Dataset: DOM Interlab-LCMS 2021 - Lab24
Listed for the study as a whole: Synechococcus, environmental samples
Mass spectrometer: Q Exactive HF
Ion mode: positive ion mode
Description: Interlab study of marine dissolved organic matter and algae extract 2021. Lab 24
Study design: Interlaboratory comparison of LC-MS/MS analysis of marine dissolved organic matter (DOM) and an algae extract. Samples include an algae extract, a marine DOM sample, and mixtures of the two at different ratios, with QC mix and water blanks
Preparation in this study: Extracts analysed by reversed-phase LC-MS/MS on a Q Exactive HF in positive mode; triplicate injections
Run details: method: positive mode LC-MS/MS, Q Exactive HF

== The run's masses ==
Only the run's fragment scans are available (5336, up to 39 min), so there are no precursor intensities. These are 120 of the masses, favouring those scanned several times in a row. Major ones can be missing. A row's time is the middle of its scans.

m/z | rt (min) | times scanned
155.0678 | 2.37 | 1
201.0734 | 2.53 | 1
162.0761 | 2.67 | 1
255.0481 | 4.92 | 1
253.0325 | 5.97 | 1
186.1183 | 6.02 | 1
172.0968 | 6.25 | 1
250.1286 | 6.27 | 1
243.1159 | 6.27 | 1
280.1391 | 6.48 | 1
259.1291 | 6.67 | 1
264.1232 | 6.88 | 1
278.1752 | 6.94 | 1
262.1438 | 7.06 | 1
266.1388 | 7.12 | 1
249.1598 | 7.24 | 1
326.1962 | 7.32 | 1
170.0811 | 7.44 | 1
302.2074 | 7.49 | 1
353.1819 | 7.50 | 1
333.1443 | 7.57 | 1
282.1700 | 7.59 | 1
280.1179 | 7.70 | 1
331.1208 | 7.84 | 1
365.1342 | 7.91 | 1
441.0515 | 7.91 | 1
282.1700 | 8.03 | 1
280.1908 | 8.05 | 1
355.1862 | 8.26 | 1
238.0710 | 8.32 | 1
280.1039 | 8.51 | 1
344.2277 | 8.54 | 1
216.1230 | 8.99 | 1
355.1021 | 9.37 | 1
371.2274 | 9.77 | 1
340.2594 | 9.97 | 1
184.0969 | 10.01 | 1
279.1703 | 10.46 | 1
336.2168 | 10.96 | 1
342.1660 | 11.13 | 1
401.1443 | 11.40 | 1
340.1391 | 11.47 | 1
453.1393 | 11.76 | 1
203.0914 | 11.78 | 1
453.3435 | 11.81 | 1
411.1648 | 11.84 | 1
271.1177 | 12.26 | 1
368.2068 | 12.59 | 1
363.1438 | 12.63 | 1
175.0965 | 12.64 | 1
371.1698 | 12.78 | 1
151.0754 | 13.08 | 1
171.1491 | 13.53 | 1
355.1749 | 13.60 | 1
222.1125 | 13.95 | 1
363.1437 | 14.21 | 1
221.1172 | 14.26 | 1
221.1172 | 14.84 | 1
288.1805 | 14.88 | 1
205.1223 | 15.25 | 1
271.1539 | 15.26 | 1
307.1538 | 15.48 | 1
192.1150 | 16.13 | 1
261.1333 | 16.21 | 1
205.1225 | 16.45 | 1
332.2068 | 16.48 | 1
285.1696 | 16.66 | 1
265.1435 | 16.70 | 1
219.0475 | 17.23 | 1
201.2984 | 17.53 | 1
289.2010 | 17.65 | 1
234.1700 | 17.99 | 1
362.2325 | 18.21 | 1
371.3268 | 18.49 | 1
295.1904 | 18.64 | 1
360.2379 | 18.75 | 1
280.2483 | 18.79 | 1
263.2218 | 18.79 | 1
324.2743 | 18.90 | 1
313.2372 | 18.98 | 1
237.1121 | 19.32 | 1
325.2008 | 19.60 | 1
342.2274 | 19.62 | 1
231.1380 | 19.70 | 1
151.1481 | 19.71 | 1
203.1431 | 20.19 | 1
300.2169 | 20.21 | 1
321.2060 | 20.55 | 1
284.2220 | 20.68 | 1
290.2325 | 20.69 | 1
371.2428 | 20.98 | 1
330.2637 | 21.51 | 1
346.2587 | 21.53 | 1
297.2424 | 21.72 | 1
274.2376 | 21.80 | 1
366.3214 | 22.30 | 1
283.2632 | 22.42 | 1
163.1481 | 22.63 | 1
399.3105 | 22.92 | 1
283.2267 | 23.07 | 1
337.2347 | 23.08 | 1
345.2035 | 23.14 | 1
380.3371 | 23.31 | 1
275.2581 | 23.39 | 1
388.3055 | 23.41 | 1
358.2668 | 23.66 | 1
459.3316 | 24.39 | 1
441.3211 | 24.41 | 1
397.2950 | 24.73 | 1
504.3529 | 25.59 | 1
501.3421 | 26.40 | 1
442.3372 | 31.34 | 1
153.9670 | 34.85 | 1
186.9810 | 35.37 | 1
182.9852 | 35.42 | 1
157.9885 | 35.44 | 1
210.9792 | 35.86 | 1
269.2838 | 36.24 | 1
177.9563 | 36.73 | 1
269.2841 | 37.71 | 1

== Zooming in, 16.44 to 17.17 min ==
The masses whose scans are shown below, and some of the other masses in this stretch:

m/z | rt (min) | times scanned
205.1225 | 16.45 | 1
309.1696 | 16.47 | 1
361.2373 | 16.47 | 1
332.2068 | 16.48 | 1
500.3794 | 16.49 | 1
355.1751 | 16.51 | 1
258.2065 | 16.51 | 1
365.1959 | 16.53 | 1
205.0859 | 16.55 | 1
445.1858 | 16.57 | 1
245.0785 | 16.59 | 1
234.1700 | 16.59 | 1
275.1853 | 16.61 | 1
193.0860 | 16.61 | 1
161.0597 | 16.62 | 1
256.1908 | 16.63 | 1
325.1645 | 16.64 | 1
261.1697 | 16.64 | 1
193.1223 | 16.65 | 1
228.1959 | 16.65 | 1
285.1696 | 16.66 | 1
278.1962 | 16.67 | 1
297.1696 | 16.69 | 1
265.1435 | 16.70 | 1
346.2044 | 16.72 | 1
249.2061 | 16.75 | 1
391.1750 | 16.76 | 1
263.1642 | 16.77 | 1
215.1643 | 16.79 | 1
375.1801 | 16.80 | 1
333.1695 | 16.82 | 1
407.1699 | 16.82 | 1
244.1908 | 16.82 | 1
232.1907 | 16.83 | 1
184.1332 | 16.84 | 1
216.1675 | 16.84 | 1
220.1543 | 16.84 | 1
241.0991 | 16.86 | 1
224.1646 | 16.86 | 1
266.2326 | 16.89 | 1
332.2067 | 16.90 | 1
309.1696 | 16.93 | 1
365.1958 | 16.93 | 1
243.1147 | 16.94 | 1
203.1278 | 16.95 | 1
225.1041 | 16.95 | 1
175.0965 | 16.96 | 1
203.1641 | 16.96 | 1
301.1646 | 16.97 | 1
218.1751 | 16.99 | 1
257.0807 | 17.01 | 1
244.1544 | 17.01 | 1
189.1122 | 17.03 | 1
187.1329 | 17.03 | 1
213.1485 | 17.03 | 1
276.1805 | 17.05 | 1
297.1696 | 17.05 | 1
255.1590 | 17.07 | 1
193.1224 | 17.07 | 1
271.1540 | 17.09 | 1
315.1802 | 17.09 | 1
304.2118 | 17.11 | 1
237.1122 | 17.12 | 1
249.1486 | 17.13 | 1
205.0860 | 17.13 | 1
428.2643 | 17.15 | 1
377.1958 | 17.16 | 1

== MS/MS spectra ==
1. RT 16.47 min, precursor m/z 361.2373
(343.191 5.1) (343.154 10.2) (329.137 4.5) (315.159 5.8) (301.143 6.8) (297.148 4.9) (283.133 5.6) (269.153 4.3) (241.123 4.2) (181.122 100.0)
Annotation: Composition C22H33O4+; not identified further. (p = 0.98).
Peak formulas, by exact mass:
- 181.122 C11H17O2+ (loss of C11H16O2)

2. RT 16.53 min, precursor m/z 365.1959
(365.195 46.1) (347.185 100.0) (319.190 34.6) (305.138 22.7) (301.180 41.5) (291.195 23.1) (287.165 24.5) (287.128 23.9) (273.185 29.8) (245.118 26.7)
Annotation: C20H29O6+; most likely C20H28O6 as [M+H]+. No structure assigned. (p = 0.87).
Peak formulas, by exact mass:
- 365.195 precursor
- 347.185 C20H27O5+ (loss of H2O)
- 319.190 C19H27O4+ (loss of CH2O2)
- 305.138 C17H21O5+ (loss of C3H8O)
- 301.180 C19H25O3+ (loss of CH2O2 + H2O)
- 291.195 C18H27O3+ (loss of C2H2O3)
- 287.165 C18H23O3+ (loss of C2H6O3)
- 287.128 C17H19O4+
- 273.185 C18H25O2+ (loss of C2H4O4)
- 245.118 C15H17O3+ (loss of C5H12O3)

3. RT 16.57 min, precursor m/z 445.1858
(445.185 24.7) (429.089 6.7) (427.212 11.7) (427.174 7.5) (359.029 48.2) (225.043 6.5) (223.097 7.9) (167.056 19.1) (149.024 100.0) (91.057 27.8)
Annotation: Composition C24H29O8+; not identified further. (p = 0.91).
Chance of each structure for C12H14O4 [2M+H]+:
- Monobutyl phthalate, CCCCOC(=O)c1ccccc1C(=O)O 8%
- Diethyl phthalate, CCOC(=O)c1ccccc1C(=O)OCC 3%
- not listed 89%
Peak formulas, by exact mass:
- 445.185 precursor
- 427.174 C24H27O7+ (loss of H2O)
- 223.097 C12H15O4+
- 167.056 C5H11O6+
- 149.024 C8H5O3+

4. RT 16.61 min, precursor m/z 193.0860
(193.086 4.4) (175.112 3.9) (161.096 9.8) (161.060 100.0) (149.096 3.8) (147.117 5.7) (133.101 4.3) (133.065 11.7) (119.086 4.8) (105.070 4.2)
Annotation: Composition C11H13O3+; not identified further. (p = 1.00).
Peak formulas, by exact mass:
- 193.086 precursor
- 161.060 C10H9O2+ (loss of CH4O)
- 133.065 C9H9O+ (loss of C2H4O2)
- 119.086 C9H11+ (loss of C2H2O3)
- 105.070 C8H9+ (loss of C3H4O3)

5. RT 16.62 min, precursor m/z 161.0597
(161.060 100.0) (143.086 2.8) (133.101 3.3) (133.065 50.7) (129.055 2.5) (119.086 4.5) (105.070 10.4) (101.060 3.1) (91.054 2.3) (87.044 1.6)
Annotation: Composition C10H9O2+; not identified further. (p = 1.00).
Peak formulas, by exact mass:
- 161.060 precursor
- 133.065 C9H9O+ (loss of CO)
- 105.070 C8H9+ (loss of C2O2)
- 91.054 C7H7+ (loss of C3H2O2)

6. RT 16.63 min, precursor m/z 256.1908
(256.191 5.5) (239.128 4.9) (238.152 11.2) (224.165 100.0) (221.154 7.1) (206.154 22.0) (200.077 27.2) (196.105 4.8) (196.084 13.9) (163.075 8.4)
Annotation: Composition C14H26NO3+; not identified further. (p = 0.96).
Peak formulas, by exact mass:
- 256.191 precursor
- 224.165 C13H22NO2+ (loss of CH4O)
- 221.154 C14H21O2+ (loss of H2O + NH3)
- 206.154 C13H20NO+

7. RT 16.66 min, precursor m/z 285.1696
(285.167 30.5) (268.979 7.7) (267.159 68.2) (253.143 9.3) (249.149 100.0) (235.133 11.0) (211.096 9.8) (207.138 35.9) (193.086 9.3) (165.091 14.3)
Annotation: C15H25O5+; most likely C15H24O5 as [M+H]+. No structure assigned. (p = 0.93).
Chance of each structure for C15H24O5 [M+H]+:
- Dihydroartemisinin, CC1CCC2C(C)C(O)OC3OC4(C)CCC1C32OO4 14%
- CC(C)(C)C1(O)CC2OCCC23COC2OCC(O)C231 3%
- not listed 83%
Peak formulas, by exact mass:
- 285.167 precursor
- 267.159 C15H23O4+ (loss of H2O)
- 253.143 C14H21O4+ (loss of CH4O)
- 249.149 C15H21O3+ (loss of 2 H2O)
- 235.133 C14H19O3+
- 211.096 C11H15O4+ (loss of C4H10O)
- 207.138 C13H19O2+ (loss of C2H6O3)
- 165.091 C10H13O2+ (loss of C5H12O3)

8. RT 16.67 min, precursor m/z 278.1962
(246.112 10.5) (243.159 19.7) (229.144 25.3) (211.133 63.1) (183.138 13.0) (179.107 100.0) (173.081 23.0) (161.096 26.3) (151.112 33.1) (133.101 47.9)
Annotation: C13H28NO5+; most likely C13H24O5 as [M+NH4]+. No structure assigned. (p = 0.99).
Peak formulas, by exact mass:
- 243.159 C13H23O4+ (loss of H2O + NH3)
- 229.144 C12H21O4+
- 211.133 C12H19O3+
- 183.138 C11H19O2+
- 179.107 C11H15O2+
- 161.096 C11H13O+
- 151.112 C10H15O+
- 133.101 C10H13+

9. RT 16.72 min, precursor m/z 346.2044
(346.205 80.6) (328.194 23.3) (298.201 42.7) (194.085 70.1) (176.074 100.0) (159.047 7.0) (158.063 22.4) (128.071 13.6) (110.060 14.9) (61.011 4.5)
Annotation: Ion formula probably C17H32NO4S+. (p = 0.87).
Peak formulas, by exact mass:
- 346.205 precursor
- 328.194 C17H30NO3S+ (loss of H2O)
- 298.201 C16H28NO4+ (loss of CH4S)
- 194.085 C7H16NO3S+ (loss of C10H16O)
- 176.074 C7H14NO2S+ (loss of C10H18O2)
- 159.047 C7H11O2S+ (loss of C10H21NO2)
- 158.063 C7H12NOS+ (loss of C10H20O3)
- 128.071 C6H10NO2+
- 110.060 C6H8NO+
- 61.011 C2H5S+

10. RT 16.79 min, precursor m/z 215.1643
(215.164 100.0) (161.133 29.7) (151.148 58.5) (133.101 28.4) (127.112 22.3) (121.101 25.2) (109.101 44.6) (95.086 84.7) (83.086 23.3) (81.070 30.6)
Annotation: Composition C12H23O3+; not identified further. (p = 1.00).
Peak formulas, by exact mass:
- 215.164 precursor
- 161.133 C12H17+ (loss of 3 H2O)
- 151.148 C11H19+ (loss of CH2O2 + H2O)
- 133.101 C10H13+
- 127.112 C8H15O+ (loss of C4H8O2)
- 121.101 C9H13+
- 109.101 C8H13+ (loss of C4H10O3)
- 95.086 C7H11+ (loss of C5H12O3)
- 83.086 C6H11+ (loss of C6H12O3)
- 81.070 C6H9+ (loss of C6H14O3)

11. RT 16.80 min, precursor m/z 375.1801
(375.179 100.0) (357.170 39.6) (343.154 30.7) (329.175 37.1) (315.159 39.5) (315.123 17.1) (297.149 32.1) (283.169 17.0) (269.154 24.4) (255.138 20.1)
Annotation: Composition C21H27O6+; not identified further. (p = 0.97).
Peak formulas, by exact mass:
- 375.179 precursor
- 357.170 C21H25O5+ (loss of H2O)
- 343.154 C20H23O5+ (loss of CH4O)
- 329.175 C20H25O4+ (loss of CH2O2)
- 315.159 C19H23O4+ (loss of C2H4O2)
- 315.123 C18H19O5+ (loss of C3H8O)
- 297.149 C19H21O3+ (loss of C2H6O3)
- 283.169 C19H23O2+ (loss of C2H4O4)
- 269.154 C18H21O2+ (loss of C3H6O4)
- 255.138 C17H19O2+ (loss of C4H8O4)

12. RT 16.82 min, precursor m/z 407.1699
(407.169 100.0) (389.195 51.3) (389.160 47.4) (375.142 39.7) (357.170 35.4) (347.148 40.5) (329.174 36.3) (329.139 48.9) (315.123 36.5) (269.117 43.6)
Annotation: C21H27O8+; most likely C21H26O8 as [M+H]+. No structure assigned. (p = 0.84).
Peak formulas, by exact mass:
- 407.169 precursor
- 389.160 C21H25O7+ (loss of H2O)
- 347.148 C19H23O6+ (loss of C2H4O2)
- 329.174 C20H25O4+ (loss of CH2O4)
- 329.139 C19H21O5+ (loss of C2H6O3)
- 315.123 C18H19O5+ (loss of C3H8O3)
- 269.117 C17H17O3+ (loss of C4H10O5)

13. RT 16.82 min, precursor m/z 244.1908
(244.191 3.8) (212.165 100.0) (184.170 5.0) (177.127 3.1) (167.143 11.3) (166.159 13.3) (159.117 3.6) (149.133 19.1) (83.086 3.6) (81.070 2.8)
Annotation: C13H26NO3+; most likely C13H25NO3 as [M+H]+. No structure assigned. (p = 1.00). Likely class: Fatty Acyls.
Peak formulas, by exact mass:
- 244.191 precursor
- 212.165 C12H22NO2+ (loss of CH4O)
- 184.170 C11H22NO+ (loss of C2H4O2)
- 167.143 C11H19O+ (loss of C2H7NO2)
- 166.159 C11H20N+ (loss of C2H6O3)
- 149.133 C11H17+

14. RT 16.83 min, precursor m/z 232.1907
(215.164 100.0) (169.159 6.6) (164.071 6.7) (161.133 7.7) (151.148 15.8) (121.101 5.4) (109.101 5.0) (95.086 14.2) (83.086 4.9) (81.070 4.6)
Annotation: Composition C12H26NO3+; not identified further. (p = 1.00).
Peak formulas, by exact mass:
- 215.164 C12H23O3+ (loss of NH3)
- 169.159 C11H21O+ (loss of CH5NO2)
- 161.133 C12H17+
- 151.148 C11H19+
- 121.101 C9H13+
- 109.101 C8H13+
- 95.086 C7H11+
- 83.086 C6H11+ (loss of C6H15NO3)
- 81.070 C6H9+

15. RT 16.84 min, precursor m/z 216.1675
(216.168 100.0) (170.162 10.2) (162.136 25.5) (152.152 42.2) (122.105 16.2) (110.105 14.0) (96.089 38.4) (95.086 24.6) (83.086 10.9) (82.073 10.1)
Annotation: Composition C12H23O3+; not identified further. What was isolated is the M+1 isotope of that ion.

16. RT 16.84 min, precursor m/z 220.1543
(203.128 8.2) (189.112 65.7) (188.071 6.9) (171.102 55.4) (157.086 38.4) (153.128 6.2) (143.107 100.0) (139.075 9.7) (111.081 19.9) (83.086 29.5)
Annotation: C10H22NO4+; most likely C10H18O4 as [M+NH4]+. No structure assigned. (p = 0.94). Likely class: Fatty Acyls.
Chance of each structure for C10H18O4 [M+NH4]+:
- Dimethyl suberate, COC(=O)CCCCCCC(=O)OC 43%
- COC(=O)CCCCCCCC(=O)O 4%
- Sebacic acid, O=C(O)CCCCCCCCC(=O)O 3%
- not listed 50%
Peak formulas, by exact mass:
- 203.128 C10H19O4+ (loss of NH3)
- 189.112 C9H17O4+ (loss of CH5N)
- 171.102 C9H15O3+
- 157.086 C8H13O3+
- 143.107 C8H15O2+ (loss of C2H7NO2)
- 139.075 C8H11O2+
- 111.081 C7H11O+
- 83.086 C6H11+ (loss of C4H11NO4)

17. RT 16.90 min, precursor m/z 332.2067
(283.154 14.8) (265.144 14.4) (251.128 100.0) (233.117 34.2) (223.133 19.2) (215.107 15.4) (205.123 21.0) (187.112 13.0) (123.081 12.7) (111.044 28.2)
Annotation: Composition C16H30NO6+; not identified further. (p = 0.99).
Peak formulas, by exact mass:
- 283.154 C15H23O5+
- 265.144 C15H21O4+
- 251.128 C14H19O4+
- 233.117 C14H17O3+
- 223.133 C13H19O3+
- 215.107 C14H15O2+
- 205.123 C13H17O2+
- 187.112 C13H15O+
- 123.081 C8H11O+
- 111.044 C6H7O2+

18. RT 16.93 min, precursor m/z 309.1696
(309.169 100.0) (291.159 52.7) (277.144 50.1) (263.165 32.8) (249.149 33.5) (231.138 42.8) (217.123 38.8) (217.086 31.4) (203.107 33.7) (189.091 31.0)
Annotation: Composition C17H25O5+; not identified further. (p = 0.91).
Peak formulas, by exact mass:
- 309.169 precursor
- 291.159 C17H23O4+ (loss of H2O)
- 277.144 C16H21O4+ (loss of CH4O)
- 263.165 C16H23O3+ (loss of CH2O2)
- 249.149 C15H21O3+ (loss of C2H4O2)
- 231.138 C15H19O2+ (loss of C2H6O3)
- 217.123 C14H17O2+ (loss of C3H8O3)
- 203.107 C13H15O2+ (loss of C4H10O3)
- 189.091 C12H13O2+ (loss of C5H12O3)

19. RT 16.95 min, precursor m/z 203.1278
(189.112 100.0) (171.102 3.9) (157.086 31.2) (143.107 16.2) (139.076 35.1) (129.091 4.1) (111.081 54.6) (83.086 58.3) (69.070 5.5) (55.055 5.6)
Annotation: C10H19O4+; most likely C10H18O4 as [M+H]+. No structure assigned. (p = 0.99). Likely class: Fatty Acyls.
Chance of each structure for C10H18O4 [M+H]+:
- 8-ethoxy-8-oxooctanoic acid, CCOC(=O)CCCCCCC(=O)O 18%
- Dimethyl suberate, COC(=O)CCCCCCC(=O)OC 13%
- Sebacic acid, O=C(O)CCCCCCCCC(=O)O 9%
- COC(=O)CCCCCCCC(=O)O 8%
- not listed 52%
Peak formulas, by exact mass:
- 189.112 C9H17O4+ (loss of CH2)
- 157.086 C8H13O3+ (loss of C2H6O)
- 143.107 C8H15O2+ (loss of C2H4O2)
- 139.076 C8H11O2+
- 129.091 C7H13O2+ (loss of C3H6O2)
- 111.081 C7H11O+ (loss of C3H8O3)
- 83.086 C6H11+ (loss of C4H8O4)
- 69.070 C5H9+ (loss of C5H10O4)
- 55.055 C4H7+ (loss of C6H12O4)

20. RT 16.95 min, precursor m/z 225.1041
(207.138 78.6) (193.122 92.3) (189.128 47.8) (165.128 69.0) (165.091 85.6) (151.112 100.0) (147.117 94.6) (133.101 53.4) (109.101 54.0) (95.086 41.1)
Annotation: By mass alone: 165.128 C11H17O+, 151.112 C10H15O+, 147.117 C11H15+, 133.101 C10H13+, 109.101 C8H13+, 95.086 C7H11+. Candidate ion formulas, none certain: C12H18O2P+ 0.77.

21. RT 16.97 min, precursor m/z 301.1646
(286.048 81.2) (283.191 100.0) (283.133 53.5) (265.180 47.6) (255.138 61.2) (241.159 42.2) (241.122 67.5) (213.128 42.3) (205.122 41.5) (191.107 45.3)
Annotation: Reads as calcium adduct ion (CaC10H28N3O3Na+). (p = 0.51)

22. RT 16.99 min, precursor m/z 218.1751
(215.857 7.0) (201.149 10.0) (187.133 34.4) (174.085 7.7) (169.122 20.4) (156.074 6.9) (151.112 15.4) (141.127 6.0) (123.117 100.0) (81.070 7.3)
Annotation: C11H24NO3+; most likely C11H20O3 as [M+NH4]+. No structure assigned. (p = 0.94).
Peak formulas, by exact mass:
- 201.149 C11H21O3+ (loss of NH3)
- 187.133 C10H19O3+ (loss of CH5N)
- 169.122 C10H17O2+
- 151.112 C10H15O+
- 141.127 C9H17O+ (loss of C2H7NO2)
- 123.117 C9H15+
- 81.070 C6H9+

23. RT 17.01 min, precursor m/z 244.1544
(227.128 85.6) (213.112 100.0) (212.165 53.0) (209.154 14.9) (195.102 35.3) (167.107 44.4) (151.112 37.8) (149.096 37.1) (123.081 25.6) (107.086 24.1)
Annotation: Composition C12H22NO4+; not identified further. (p = 1.00).
Peak formulas, by exact mass:
- 227.128 C12H19O4+ (loss of NH3)
- 213.112 C11H17O4+ (loss of CH5N)
- 195.102 C11H15O3+
- 167.107 C10H15O2+ (loss of C2H7NO2)
- 151.112 C10H15O+ (loss of C2H7NO3)
- 149.096 C10H13O+
- 123.081 C8H11O+ (loss of C4H11NO3)
- 107.086 C8H11+ (loss of C4H11NO4)

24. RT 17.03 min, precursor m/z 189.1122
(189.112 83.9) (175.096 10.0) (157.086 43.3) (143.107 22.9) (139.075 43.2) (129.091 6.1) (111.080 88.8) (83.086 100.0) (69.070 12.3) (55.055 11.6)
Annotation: Tentatively Suberic acid monomethyl ester, COC(=O)CCCCCCC(=O)O or a related isomer (C9H16O4, [M+H]+). (p = 0.51).
Chance of each structure for C9H16O4 [M+H]+:
- Suberic acid monomethyl ester, COC(=O)CCCCCCC(=O)O 35%
- Azelaic acid, O=C(O)CCCCCCCC(=O)O 10%
- not listed 55%
Peak formulas, by exact mass:
- 189.112 precursor
- 175.096 C8H15O4+ (loss of CH2)
- 157.086 C8H13O3+ (loss of CH4O)
- 143.107 C8H15O2+ (loss of CH2O2)
- 139.075 C8H11O2+
- 129.091 C7H13O2+ (loss of C2H4O2)
- 111.080 C7H11O+ (loss of C2H6O3)
- 83.086 C6H11+ (loss of C3H6O4)
- 69.070 C5H9+ (loss of C4H8O4)
- 55.055 C4H7+ (loss of C5H10O4)

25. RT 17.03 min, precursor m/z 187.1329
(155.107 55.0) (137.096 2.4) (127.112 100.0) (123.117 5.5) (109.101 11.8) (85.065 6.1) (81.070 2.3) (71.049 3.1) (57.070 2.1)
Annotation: Composition C10H19O3+; not identified further. A better scan would help confirm this. (p = 0.98).
Peak formulas, by exact mass:
- 155.107 C9H15O2+ (loss of CH4O)
- 127.112 C8H15O+ (loss of C2H4O2)
- 123.117 C9H15+ (loss of CH2O2 + H2O)
- 109.101 C8H13+ (loss of C2H6O3)
- 85.065 C5H9O+ (loss of C5H10O2)

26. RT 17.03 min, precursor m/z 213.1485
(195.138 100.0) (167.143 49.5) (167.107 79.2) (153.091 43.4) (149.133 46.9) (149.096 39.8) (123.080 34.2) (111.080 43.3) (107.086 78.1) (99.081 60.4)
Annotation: Composition C12H21O3+; not identified further. Possibly formed in the source. (p = 1.00).
Peak formulas, by exact mass:
- 195.138 C12H19O2+ (loss of H2O)
- 167.143 C11H19O+ (loss of CH2O2)
- 167.107 C10H15O2+ (loss of C2H6O)
- 153.091 C9H13O2+ (loss of C3H8O)
- 149.133 C11H17+ (loss of CH2O2 + H2O)
- 149.096 C10H13O+
- 123.080 C8H11O+ (loss of C4H10O2)
- 111.080 C7H11O+ (loss of C5H10O2)
- 107.086 C8H11+ (loss of C4H10O3)
- 99.081 C6H11O+ (loss of C6H10O2)

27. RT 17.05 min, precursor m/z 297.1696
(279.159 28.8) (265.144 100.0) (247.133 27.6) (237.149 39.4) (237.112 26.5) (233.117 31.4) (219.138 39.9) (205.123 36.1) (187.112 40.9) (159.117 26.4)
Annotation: C16H25O5+; most likely C16H24O5 as [M+H]+. No structure assigned. (p = 0.83).
Peak formulas, by exact mass:
- 279.159 C16H23O4+ (loss of H2O)
- 265.144 C15H21O4+ (loss of CH4O)
- 247.133 C15H19O3+
- 237.149 C14H21O3+ (loss of C2H4O2)
- 237.112 C13H17O4+ (loss of C3H8O)
- 233.117 C14H17O3+
- 219.138 C14H19O2+ (loss of C2H6O3)
- 205.123 C13H17O2+ (loss of C3H8O3)
- 187.112 C13H15O+
- 159.117 C12H15+ (loss of C4H10O5)

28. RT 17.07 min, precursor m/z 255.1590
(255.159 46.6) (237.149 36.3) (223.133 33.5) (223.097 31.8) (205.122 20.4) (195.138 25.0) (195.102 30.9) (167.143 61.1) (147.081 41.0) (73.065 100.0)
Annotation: Composition C14H23O4+; not identified further. (p = 0.97).
Peak formulas, by exact mass:
- 255.159 precursor
- 237.149 C14H21O3+ (loss of H2O)
- 223.133 C13H19O3+ (loss of CH4O)
- 205.122 C13H17O2+
- 195.138 C12H19O2+ (loss of C2H4O2)
- 195.102 C11H15O3+ (loss of C3H8O)
- 167.143 C11H19O+ (loss of C3H4O3)
- 73.065 C4H9O+ (loss of C10H14O3)

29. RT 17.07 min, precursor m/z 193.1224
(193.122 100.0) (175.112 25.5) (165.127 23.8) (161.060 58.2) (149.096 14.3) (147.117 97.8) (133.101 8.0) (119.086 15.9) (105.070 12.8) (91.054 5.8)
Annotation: Composition C12H17O2+; not identified further. (p = 1.00).
Peak formulas, by exact mass:
- 193.122 precursor
- 175.112 C12H15O+ (loss of H2O)
- 165.127 C11H17O+ (loss of CO)
- 149.096 C10H13O+ (loss of C2H4O)
- 147.117 C11H15+ (loss of CH2O2)
- 133.101 C10H13+ (loss of C2H4O2)
- 119.086 C9H11+ (loss of C3H6O2)
- 105.070 C8H9+ (loss of C4H8O2)
- 91.054 C7H7+ (loss of C5H10O2)

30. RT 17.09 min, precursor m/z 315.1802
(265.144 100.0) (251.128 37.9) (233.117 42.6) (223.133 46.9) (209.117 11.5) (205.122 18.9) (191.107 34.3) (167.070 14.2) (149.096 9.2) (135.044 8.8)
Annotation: Composition C16H27O6+; not identified further. (p = 0.99).
Peak formulas, by exact mass:
- 265.144 C15H21O4+
- 251.128 C14H19O4+
- 233.117 C14H17O3+
- 223.133 C13H19O3+ (loss of C3H8O3)
- 209.117 C12H17O3+ (loss of C4H10O3)
- 205.122 C13H17O2+
- 167.070 C9H11O3+ (loss of C7H16O3)
- 149.096 C10H13O+ (loss of C6H14O5)
- 135.044 C8H7O2+

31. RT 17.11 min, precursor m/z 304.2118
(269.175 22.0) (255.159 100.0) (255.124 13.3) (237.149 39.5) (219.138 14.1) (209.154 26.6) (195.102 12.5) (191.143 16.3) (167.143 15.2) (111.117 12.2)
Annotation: C15H30NO5+; most likely C15H26O5 as [M+NH4]+. No structure assigned. (p = 1.00).
Peak formulas, by exact mass:
- 269.175 C15H25O4+ (loss of H2O + NH3)
- 255.159 C14H23O4+
- 237.149 C14H21O3+
- 219.138 C14H19O2+
- 209.154 C13H21O2+
- 191.143 C13H19O+
- 167.143 C11H19O+ (loss of C4H11NO4)
- 111.117 C8H15+ (loss of C7H15NO5)

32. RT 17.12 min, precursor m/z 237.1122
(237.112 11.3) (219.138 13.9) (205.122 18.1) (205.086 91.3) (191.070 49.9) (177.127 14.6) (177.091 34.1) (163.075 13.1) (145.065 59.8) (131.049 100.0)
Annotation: Composition C13H17O4+; not identified further. (p = 1.00).
Peak formulas, by exact mass:
- 237.112 precursor
- 205.086 C12H13O3+ (loss of CH4O)
- 191.070 C11H11O3+ (loss of C2H6O)
- 177.091 C11H13O2+ (loss of C2H4O2)
- 163.075 C10H11O2+ (loss of C3H6O2)
- 145.065 C10H9O+ (loss of C3H8O3)
- 131.049 C9H7O+ (loss of C4H10O3)

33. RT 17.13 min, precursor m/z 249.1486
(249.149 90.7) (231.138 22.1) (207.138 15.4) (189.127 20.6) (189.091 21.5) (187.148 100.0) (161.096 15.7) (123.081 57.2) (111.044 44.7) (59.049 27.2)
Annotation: Composition C15H21O3+; not identified further. (p = 1.00).
Peak formulas, by exact mass:
- 249.149 precursor
- 231.138 C15H19O2+ (loss of H2O)
- 207.138 C13H19O2+ (loss of C2H2O)
- 189.127 C13H17O+ (loss of C2H4O2)
- 189.091 C12H13O2+ (loss of C3H8O)
- 187.148 C14H19+ (loss of CH2O3)
- 161.096 C11H13O+ (loss of C4H8O2)
- 123.081 C8H11O+ (loss of C7H10O2)
- 111.044 C6H7O2+ (loss of C9H14O)
- 59.049 C3H7O+ (loss of C12H14O2)

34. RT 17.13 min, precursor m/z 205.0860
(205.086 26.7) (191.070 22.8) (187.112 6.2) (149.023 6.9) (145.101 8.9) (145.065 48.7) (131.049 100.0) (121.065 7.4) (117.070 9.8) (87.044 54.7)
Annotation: Composition C12H13O3+; not identified further. (p = 1.00).
Peak formulas, by exact mass:
- 205.086 precursor
- 191.070 C11H11O3+ (loss of CH2)
- 149.023 C8H5O3+ (loss of C4H8)
- 145.065 C10H9O+ (loss of C2H4O2)
- 131.049 C9H7O+ (loss of C3H6O2)
- 121.065 C8H9O+ (loss of C4H4O2)
- 117.070 C9H9+ (loss of C3H4O3)
- 87.044 C4H7O2+ (loss of C8H6O)

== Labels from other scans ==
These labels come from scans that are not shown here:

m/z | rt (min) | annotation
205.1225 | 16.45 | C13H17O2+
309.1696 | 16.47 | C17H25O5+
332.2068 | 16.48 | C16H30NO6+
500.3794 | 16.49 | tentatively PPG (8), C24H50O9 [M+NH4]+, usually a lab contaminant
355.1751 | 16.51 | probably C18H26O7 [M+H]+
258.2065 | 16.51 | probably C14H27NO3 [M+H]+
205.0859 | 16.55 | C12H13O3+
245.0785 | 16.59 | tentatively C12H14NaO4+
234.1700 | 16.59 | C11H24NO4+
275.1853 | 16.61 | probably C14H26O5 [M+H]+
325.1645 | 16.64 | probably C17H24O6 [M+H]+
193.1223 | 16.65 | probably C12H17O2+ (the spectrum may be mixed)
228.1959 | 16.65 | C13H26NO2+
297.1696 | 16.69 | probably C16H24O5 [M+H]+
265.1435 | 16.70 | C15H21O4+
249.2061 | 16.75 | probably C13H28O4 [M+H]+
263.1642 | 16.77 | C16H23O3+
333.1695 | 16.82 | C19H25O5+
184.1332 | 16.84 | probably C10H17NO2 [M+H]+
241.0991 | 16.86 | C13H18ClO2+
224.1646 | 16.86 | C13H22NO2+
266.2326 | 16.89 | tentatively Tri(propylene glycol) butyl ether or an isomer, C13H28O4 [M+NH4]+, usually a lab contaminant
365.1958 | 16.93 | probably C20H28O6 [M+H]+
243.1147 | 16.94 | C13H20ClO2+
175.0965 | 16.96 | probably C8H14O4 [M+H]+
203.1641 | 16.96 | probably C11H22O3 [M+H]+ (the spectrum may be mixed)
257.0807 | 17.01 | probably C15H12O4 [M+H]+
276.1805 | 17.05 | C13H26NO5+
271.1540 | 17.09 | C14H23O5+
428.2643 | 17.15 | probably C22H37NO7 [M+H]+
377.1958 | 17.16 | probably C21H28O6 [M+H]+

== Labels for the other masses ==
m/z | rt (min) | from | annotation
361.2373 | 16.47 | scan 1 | C22H33O4+
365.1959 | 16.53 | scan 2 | probably C20H28O6 [M+H]+
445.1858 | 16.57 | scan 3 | C24H29O8+
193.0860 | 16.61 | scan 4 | C11H13O3+
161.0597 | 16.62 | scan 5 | C10H9O2+
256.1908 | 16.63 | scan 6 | C14H26NO3+
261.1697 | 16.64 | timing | probably [M+H]+ of the molecule that gives 278.1962 (C13H24O5)
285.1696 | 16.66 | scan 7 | probably C15H24O5 [M+H]+
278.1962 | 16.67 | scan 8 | probably C13H24O5 [M+NH4]+
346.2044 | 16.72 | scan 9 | tentatively C17H32NO4S+
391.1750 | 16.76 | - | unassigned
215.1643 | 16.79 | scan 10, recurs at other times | C12H23O3+ (perhaps background, or a peak's tail)
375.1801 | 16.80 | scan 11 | C21H27O6+
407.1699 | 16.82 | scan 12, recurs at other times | probably C21H26O8 [M+H]+ (perhaps background, or a peak's tail)
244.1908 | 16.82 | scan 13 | probably C13H25NO3 [M+H]+
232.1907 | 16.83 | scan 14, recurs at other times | C12H26NO3+ (perhaps background, or a peak's tail)
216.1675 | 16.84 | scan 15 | perhaps an isotope peak of C12H23O3+
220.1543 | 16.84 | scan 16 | probably C10H18O4 [M+NH4]+
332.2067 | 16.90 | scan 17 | C16H30NO6+
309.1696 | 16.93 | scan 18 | C17H25O5+
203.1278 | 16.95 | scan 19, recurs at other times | probably C10H18O4 [M+H]+ (perhaps background, or a peak's tail)
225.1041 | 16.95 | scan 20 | unassigned
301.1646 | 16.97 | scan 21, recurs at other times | probably a calcium adduct ion (perhaps background, or a peak's tail)
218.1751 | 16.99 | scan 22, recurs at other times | probably C11H20O3 [M+NH4]+ (perhaps background, or a peak's tail)
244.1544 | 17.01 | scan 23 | C12H22NO4+
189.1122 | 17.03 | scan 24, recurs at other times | tentatively Suberic acid monomethyl ester or an isomer, C9H16O4 [M+H]+ (perhaps background, or a peak's tail)
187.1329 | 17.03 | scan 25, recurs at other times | probably C10H19O3+ (perhaps background, or a peak's tail)
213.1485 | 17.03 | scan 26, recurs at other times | C12H21O3+ (perhaps background, or a peak's tail)
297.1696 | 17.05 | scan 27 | probably C16H24O5 [M+H]+
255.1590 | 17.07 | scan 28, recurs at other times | C14H23O4+ (perhaps background, or a peak's tail)
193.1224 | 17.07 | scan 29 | C12H17O2+
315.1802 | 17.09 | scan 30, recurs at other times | C16H27O6+ (perhaps background, or a peak's tail)
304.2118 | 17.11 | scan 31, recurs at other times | probably C15H26O5 [M+NH4]+ (perhaps background, or a peak's tail)
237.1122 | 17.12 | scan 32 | C13H17O4+
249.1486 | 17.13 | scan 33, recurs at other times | C15H21O3+ (perhaps background, or a peak's tail)
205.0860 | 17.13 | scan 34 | C12H13O3+

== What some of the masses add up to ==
- At 16.67 min, 2 masses probably come from one molecule, C13H24O5: 278.1962 [M+NH4]+ and 261.1697 [M+H]+.